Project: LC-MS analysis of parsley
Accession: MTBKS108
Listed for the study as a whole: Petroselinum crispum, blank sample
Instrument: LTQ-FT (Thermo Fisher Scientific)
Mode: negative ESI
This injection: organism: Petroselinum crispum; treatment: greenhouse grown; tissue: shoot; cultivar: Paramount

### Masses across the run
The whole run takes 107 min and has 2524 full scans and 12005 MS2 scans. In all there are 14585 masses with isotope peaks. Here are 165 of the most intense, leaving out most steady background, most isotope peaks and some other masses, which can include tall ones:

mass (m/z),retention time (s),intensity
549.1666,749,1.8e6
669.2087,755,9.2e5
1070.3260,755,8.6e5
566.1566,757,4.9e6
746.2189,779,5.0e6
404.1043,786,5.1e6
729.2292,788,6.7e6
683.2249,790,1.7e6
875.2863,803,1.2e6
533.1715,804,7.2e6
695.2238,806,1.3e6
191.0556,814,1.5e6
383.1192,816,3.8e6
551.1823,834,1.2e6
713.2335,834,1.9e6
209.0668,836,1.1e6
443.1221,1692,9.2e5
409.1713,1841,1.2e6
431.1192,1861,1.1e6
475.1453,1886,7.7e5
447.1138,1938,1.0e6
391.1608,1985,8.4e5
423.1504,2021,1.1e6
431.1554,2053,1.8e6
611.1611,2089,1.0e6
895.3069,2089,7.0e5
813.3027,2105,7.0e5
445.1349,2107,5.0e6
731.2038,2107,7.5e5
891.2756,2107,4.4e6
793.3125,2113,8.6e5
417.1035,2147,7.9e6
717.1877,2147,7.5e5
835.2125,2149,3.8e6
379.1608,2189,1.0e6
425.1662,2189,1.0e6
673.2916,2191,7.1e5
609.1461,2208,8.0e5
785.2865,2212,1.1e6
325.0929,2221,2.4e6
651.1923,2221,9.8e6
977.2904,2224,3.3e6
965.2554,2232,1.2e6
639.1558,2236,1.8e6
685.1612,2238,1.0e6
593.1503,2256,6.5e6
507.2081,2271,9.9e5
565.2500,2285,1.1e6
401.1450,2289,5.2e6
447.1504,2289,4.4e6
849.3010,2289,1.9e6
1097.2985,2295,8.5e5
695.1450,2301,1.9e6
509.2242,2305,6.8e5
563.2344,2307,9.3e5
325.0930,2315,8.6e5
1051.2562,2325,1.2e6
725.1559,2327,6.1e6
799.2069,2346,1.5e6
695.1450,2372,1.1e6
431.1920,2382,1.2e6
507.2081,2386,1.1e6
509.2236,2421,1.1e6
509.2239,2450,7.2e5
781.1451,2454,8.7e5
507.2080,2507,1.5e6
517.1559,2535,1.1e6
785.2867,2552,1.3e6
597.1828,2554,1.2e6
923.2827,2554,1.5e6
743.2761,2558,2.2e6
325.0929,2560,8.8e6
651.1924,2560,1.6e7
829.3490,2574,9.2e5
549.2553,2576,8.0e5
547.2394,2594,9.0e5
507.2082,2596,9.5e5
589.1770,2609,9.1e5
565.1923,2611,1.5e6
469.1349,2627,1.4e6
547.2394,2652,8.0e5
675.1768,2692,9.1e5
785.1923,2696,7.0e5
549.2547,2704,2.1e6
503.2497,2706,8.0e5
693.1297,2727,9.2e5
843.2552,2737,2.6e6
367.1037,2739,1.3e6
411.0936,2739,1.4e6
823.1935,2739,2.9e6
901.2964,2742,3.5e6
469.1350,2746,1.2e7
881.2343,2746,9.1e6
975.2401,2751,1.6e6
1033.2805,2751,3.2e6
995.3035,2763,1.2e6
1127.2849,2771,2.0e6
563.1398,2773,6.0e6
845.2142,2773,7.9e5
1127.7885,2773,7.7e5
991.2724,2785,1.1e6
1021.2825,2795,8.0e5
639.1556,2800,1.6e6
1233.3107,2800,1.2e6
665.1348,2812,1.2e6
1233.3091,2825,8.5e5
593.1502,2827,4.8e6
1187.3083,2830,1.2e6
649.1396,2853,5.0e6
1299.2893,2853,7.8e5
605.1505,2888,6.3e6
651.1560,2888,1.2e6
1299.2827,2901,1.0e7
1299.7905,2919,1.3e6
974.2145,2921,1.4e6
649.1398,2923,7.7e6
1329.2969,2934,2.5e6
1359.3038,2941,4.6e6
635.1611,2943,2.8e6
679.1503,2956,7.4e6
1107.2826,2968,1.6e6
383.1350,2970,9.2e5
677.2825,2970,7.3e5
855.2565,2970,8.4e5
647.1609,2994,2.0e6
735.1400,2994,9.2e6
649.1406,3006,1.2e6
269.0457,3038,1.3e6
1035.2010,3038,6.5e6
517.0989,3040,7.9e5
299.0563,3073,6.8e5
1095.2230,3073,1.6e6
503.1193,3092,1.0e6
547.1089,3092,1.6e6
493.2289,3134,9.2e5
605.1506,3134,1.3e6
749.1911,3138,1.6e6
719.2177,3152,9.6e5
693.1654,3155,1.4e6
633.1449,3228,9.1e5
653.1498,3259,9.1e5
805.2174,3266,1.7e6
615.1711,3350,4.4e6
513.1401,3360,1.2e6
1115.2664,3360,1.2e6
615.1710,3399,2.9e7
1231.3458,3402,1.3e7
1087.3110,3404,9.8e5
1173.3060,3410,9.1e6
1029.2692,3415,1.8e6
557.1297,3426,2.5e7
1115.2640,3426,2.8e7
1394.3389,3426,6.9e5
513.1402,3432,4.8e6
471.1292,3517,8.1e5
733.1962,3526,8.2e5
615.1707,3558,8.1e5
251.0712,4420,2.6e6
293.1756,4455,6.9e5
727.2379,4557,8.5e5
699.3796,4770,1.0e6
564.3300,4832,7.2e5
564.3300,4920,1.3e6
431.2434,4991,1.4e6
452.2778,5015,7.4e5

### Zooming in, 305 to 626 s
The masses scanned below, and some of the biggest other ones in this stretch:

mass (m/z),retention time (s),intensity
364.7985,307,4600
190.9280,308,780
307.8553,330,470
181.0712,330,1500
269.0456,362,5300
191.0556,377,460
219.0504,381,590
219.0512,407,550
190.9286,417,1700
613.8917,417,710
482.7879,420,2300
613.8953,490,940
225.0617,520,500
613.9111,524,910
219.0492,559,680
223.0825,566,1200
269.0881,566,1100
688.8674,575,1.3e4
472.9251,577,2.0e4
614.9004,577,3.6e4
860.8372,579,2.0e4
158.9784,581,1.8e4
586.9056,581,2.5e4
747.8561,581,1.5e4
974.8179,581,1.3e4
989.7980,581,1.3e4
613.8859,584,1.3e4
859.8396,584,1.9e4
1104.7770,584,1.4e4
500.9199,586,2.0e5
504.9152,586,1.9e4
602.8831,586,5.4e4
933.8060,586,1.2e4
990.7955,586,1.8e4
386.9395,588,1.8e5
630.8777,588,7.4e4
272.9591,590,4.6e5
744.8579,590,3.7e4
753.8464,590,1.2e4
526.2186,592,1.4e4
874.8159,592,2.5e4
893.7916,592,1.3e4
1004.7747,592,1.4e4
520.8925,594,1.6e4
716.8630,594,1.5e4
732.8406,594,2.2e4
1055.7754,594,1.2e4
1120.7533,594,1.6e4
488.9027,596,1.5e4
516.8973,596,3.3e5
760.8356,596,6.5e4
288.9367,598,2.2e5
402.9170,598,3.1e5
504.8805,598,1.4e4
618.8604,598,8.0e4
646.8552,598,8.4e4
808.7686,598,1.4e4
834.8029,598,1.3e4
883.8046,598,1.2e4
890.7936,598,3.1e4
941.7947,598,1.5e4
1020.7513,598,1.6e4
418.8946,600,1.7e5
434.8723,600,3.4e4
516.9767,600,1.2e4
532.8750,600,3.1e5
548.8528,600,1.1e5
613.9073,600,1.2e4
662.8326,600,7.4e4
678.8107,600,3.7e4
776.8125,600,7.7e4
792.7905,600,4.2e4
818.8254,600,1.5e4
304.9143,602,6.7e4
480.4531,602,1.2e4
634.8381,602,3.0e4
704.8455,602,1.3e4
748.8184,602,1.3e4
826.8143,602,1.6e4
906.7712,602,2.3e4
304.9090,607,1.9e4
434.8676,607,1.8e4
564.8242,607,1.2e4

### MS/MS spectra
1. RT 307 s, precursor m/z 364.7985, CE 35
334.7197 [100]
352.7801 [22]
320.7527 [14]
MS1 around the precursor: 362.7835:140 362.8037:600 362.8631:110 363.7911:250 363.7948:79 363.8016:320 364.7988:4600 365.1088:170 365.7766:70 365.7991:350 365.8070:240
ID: Reads as inorganic or metal-containing ion. (p = 0.65)

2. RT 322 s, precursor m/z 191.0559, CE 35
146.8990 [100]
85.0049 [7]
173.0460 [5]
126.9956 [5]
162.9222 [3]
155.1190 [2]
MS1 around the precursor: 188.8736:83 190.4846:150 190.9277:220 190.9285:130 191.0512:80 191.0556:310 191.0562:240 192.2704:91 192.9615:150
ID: Ion formula probably C7H11O6-. A better scan would help confirm this. Much of the strong signal is not assigned to this ion. The spectrum may be mixed.

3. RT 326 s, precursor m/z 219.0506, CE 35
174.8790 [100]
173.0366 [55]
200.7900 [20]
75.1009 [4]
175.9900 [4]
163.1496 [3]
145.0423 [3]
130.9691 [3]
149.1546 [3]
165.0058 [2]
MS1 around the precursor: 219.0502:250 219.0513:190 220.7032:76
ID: Ion formula probably C8H11O7-. A better scan would help confirm this. Much of the strong signal is not assigned to this ion.

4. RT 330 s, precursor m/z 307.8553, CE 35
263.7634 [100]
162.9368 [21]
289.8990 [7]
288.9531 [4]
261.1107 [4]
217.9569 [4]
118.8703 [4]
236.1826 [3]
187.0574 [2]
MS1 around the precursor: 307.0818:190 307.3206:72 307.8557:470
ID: Reads as inorganic or metal-containing ion. (p = 0.65)

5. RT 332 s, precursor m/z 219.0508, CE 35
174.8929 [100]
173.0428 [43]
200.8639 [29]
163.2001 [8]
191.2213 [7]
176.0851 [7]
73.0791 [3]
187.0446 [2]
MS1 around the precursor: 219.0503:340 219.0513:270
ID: Ion formula probably C8H11O7-. Much of the strong signal is not assigned to this ion.

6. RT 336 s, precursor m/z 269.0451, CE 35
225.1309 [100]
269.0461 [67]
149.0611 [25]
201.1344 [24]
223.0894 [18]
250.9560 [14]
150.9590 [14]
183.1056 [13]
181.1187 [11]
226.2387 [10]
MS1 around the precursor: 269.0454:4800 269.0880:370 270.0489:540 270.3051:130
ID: Ion formula probably C15H9O5-. A better scan would help confirm this. Much of the strong signal is not assigned to this ion.

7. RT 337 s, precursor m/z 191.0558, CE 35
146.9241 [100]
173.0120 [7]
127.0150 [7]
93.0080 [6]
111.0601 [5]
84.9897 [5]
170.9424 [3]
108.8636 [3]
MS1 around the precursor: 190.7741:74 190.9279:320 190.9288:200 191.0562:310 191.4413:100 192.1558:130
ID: Ion formula probably C7H11O6-. A better scan would help confirm this. Much of the strong signal is not assigned to this ion. The spectrum may be mixed.

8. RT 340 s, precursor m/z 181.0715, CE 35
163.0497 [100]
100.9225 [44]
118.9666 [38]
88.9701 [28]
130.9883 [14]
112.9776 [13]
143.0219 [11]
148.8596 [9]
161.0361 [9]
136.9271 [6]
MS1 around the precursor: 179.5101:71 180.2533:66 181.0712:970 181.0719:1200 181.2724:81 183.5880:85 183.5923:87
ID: Ion formula probably C6H13O6-. A better scan would help confirm this. Much of the strong signal is not assigned to this ion.

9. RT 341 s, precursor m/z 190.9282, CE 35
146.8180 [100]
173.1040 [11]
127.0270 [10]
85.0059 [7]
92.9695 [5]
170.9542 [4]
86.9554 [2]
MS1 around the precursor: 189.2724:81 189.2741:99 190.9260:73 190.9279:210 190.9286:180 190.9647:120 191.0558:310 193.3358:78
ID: Reads as inorganic or metal-containing ion. (p = 0.65) The spectrum may be mixed.

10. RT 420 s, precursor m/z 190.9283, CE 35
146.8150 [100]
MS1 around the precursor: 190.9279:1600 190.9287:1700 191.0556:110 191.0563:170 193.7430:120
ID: Reads as inorganic or metal-containing ion. (p = 0.65) The spectrum may be mixed.

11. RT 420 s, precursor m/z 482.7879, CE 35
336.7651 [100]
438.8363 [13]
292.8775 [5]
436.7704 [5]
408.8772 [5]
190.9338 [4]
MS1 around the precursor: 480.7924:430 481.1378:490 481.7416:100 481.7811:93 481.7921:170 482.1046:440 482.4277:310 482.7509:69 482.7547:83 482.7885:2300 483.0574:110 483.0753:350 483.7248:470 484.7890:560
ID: Reads as inorganic or metal-containing ion. (p = 0.65)

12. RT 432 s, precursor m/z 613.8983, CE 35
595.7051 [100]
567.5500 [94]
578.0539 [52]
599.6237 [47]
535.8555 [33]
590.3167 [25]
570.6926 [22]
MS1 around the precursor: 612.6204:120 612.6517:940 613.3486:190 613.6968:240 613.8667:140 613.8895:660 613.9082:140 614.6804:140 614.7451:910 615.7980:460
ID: Reads as inorganic or metal-containing ion. (p = 0.65)

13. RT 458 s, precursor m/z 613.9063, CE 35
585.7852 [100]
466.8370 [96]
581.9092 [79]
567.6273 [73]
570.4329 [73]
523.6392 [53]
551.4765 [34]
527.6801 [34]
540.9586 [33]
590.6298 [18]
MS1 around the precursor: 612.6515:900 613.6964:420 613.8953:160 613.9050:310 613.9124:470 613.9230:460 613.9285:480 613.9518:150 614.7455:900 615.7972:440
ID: Reads as inorganic or metal-containing ion. (p = 0.65) The spectrum may be mixed.

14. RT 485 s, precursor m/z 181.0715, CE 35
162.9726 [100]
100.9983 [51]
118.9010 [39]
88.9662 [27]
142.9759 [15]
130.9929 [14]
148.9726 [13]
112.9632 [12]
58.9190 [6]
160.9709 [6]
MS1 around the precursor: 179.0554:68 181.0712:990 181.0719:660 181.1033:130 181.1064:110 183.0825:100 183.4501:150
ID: Ion formula probably C6H13O6-. A better scan would help confirm this. Much of the strong signal is not assigned to this ion. The spectrum may be mixed.

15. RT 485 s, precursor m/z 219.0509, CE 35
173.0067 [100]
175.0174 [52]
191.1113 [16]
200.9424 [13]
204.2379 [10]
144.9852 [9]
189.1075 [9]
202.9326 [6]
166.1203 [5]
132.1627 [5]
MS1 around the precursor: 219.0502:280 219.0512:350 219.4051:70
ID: Ion formula probably C8H11O7-. A better scan would help confirm this. Much of the strong signal is not assigned to this ion. The spectrum may be mixed.

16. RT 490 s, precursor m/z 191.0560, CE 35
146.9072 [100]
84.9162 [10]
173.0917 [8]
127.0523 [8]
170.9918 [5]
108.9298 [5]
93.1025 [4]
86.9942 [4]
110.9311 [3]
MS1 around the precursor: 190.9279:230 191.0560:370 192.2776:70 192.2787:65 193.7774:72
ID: Ion formula probably C7H11O6-. Much of the strong signal is not assigned to this ion.

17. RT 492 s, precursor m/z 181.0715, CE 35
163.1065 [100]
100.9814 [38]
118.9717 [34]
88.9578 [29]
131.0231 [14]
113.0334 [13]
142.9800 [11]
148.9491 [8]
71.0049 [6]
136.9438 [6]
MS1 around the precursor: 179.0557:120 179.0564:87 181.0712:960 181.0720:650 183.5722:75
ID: Ion formula probably C6H13O6-. A better scan would help confirm this. Much of the strong signal is not assigned to this ion.

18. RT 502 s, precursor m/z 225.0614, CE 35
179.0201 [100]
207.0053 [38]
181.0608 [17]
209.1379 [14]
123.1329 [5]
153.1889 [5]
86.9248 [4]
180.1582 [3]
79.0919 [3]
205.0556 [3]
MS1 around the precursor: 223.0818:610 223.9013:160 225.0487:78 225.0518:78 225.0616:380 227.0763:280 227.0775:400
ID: Ion formula probably C7H13O8-. A better scan would help confirm this. (p = 0.77).
Peaks:
179.0201 = C5H7O7-

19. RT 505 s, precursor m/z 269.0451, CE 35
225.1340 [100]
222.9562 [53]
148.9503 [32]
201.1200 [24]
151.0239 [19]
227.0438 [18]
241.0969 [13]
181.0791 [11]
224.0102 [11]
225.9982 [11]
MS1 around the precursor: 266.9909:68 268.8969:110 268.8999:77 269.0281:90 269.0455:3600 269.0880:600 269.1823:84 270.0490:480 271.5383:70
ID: Ion formula probably C15H9O5-. A better scan would help confirm this. Much of the strong signal is not assigned to this ion.

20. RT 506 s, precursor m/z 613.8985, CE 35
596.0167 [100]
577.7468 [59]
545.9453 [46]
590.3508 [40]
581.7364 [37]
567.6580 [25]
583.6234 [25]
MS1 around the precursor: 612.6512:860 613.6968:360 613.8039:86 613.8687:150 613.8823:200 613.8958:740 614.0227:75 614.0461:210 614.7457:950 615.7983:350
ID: Reads as inorganic or metal-containing ion. (p = 0.65) The spectrum may be mixed.

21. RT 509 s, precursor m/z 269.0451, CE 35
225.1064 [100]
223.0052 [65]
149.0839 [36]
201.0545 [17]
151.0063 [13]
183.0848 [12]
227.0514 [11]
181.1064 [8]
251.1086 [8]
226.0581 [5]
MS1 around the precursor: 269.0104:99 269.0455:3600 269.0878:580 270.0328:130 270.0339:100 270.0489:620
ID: Ion formula probably C15H9O5-. A better scan would help confirm this. Much of the strong signal is not assigned to this ion.

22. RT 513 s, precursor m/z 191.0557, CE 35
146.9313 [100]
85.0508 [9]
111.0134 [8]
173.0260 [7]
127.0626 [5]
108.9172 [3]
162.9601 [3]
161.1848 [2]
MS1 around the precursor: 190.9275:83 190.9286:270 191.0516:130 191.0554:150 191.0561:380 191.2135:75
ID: Ion formula probably C7H11O6-. A better scan would help confirm this. Much of the strong signal is not assigned to this ion. The spectrum may be mixed.

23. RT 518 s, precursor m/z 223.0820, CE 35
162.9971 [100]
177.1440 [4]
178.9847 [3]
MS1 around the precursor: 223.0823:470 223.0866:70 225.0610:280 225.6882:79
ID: Ion formula probably C8H15O7-. A better scan would help confirm this. Much of the strong signal is not assigned to this ion.

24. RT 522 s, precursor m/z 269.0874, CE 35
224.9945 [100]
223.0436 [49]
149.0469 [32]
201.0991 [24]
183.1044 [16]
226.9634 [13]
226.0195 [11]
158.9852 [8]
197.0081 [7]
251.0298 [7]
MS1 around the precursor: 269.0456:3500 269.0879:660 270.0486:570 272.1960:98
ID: Ion formula probably C9H17O9-. Another ion of the same compound would help confirm this. Much of the strong signal is not assigned to this ion. The spectrum may be mixed.

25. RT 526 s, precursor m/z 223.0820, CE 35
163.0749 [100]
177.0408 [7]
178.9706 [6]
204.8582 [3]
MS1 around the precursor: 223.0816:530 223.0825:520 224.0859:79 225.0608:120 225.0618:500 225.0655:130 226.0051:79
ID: Ion formula probably C8H15O7-. A better scan would help confirm this. Much of the strong signal is not assigned to this ion.

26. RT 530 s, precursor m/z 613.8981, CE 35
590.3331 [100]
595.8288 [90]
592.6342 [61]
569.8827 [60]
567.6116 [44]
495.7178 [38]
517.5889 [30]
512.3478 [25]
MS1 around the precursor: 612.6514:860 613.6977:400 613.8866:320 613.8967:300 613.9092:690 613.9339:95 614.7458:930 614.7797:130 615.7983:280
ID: Reads as inorganic or metal-containing ion. (p = 0.65) The spectrum may be mixed.

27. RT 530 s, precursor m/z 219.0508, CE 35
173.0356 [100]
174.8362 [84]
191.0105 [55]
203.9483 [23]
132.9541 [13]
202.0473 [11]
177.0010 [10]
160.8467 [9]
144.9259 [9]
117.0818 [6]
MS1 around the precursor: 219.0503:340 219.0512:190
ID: Ion formula probably C8H11O7-. A better scan would help confirm this. Much of the strong signal is not assigned to this ion.

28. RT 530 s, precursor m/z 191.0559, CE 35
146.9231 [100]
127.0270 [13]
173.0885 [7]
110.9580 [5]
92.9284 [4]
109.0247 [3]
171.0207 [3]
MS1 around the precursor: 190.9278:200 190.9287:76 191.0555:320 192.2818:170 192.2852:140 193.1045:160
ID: Ion formula probably C7H11O6-. Much of the strong signal is not assigned to this ion.

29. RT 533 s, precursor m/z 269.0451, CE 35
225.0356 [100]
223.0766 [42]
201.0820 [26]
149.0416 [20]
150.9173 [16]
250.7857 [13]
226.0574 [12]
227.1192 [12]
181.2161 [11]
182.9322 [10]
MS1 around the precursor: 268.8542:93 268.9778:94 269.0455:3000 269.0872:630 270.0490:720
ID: Ion formula probably C15H9O5-. Much of the strong signal is not assigned to this ion.

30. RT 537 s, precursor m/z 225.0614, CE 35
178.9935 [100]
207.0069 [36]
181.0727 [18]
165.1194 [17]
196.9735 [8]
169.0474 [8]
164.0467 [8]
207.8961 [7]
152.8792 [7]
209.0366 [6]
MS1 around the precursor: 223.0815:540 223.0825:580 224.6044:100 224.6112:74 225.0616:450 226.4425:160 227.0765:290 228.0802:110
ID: Ion formula probably C7H13O8-. Much of the strong signal is not assigned to this ion.

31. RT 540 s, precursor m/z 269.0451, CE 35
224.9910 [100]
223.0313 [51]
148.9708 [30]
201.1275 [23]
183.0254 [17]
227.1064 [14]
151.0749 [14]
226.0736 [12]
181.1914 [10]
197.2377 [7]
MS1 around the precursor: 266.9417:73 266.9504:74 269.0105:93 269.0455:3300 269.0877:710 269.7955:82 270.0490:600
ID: Ion formula probably C15H9O5-. A better scan would help confirm this. Much of the strong signal is not assigned to this ion.

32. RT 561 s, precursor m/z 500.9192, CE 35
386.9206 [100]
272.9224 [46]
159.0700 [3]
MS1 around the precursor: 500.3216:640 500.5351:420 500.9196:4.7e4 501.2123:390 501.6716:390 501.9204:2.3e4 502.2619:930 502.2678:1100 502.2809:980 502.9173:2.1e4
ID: Reads as inorganic or metal-containing ion. A better scan would help confirm this. (p = 0.78)

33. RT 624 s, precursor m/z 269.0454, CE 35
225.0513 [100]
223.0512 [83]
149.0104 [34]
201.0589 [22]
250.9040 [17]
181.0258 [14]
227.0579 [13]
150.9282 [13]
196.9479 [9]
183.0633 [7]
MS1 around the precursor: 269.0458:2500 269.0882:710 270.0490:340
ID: Ion formula probably C15H9O5-. A better scan would help confirm this. Much of the strong signal is not assigned to this ion.

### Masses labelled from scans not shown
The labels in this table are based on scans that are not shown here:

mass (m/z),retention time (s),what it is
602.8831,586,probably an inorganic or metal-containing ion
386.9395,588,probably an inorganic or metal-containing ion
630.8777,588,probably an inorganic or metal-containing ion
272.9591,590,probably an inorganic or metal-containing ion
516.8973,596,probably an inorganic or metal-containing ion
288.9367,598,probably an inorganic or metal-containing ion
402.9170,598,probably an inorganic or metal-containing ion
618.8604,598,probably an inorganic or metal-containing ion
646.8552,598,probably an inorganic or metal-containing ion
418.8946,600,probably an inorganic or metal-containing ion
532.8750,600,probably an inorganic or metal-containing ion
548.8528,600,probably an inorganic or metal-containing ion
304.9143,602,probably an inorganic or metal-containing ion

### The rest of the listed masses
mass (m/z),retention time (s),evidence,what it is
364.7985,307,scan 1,probably an inorganic or metal-containing ion
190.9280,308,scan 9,probably an inorganic or metal-containing ion
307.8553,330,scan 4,probably an inorganic or metal-containing ion
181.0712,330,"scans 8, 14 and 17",tentatively C6H13O6- (the spectrum may be mixed)
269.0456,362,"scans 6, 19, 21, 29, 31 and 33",tentatively C15H9O5- (the spectrum may be mixed)
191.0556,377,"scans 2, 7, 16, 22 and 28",tentatively C7H11O6- (the spectrum may be mixed)
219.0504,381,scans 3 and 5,tentatively C8H11O7- (the spectrum may be mixed)
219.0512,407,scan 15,tentatively C8H11O7- (the spectrum may be mixed)
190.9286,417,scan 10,probably an inorganic or metal-containing ion
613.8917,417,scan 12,probably an inorganic or metal-containing ion
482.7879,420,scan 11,probably an inorganic or metal-containing ion
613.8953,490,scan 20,probably an inorganic or metal-containing ion
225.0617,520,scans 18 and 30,tentatively C7H13O8-
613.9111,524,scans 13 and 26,probably an inorganic or metal-containing ion
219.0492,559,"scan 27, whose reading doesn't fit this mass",unknown
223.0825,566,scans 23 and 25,tentatively C8H15O7- (the spectrum may be mixed)
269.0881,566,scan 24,tentatively C9H17O9- (the spectrum may be mixed)
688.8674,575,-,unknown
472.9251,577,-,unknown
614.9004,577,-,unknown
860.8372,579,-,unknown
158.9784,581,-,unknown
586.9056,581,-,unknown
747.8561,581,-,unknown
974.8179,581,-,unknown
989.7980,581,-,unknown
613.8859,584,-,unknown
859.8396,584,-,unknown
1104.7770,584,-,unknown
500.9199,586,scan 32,probably an inorganic or metal-containing ion
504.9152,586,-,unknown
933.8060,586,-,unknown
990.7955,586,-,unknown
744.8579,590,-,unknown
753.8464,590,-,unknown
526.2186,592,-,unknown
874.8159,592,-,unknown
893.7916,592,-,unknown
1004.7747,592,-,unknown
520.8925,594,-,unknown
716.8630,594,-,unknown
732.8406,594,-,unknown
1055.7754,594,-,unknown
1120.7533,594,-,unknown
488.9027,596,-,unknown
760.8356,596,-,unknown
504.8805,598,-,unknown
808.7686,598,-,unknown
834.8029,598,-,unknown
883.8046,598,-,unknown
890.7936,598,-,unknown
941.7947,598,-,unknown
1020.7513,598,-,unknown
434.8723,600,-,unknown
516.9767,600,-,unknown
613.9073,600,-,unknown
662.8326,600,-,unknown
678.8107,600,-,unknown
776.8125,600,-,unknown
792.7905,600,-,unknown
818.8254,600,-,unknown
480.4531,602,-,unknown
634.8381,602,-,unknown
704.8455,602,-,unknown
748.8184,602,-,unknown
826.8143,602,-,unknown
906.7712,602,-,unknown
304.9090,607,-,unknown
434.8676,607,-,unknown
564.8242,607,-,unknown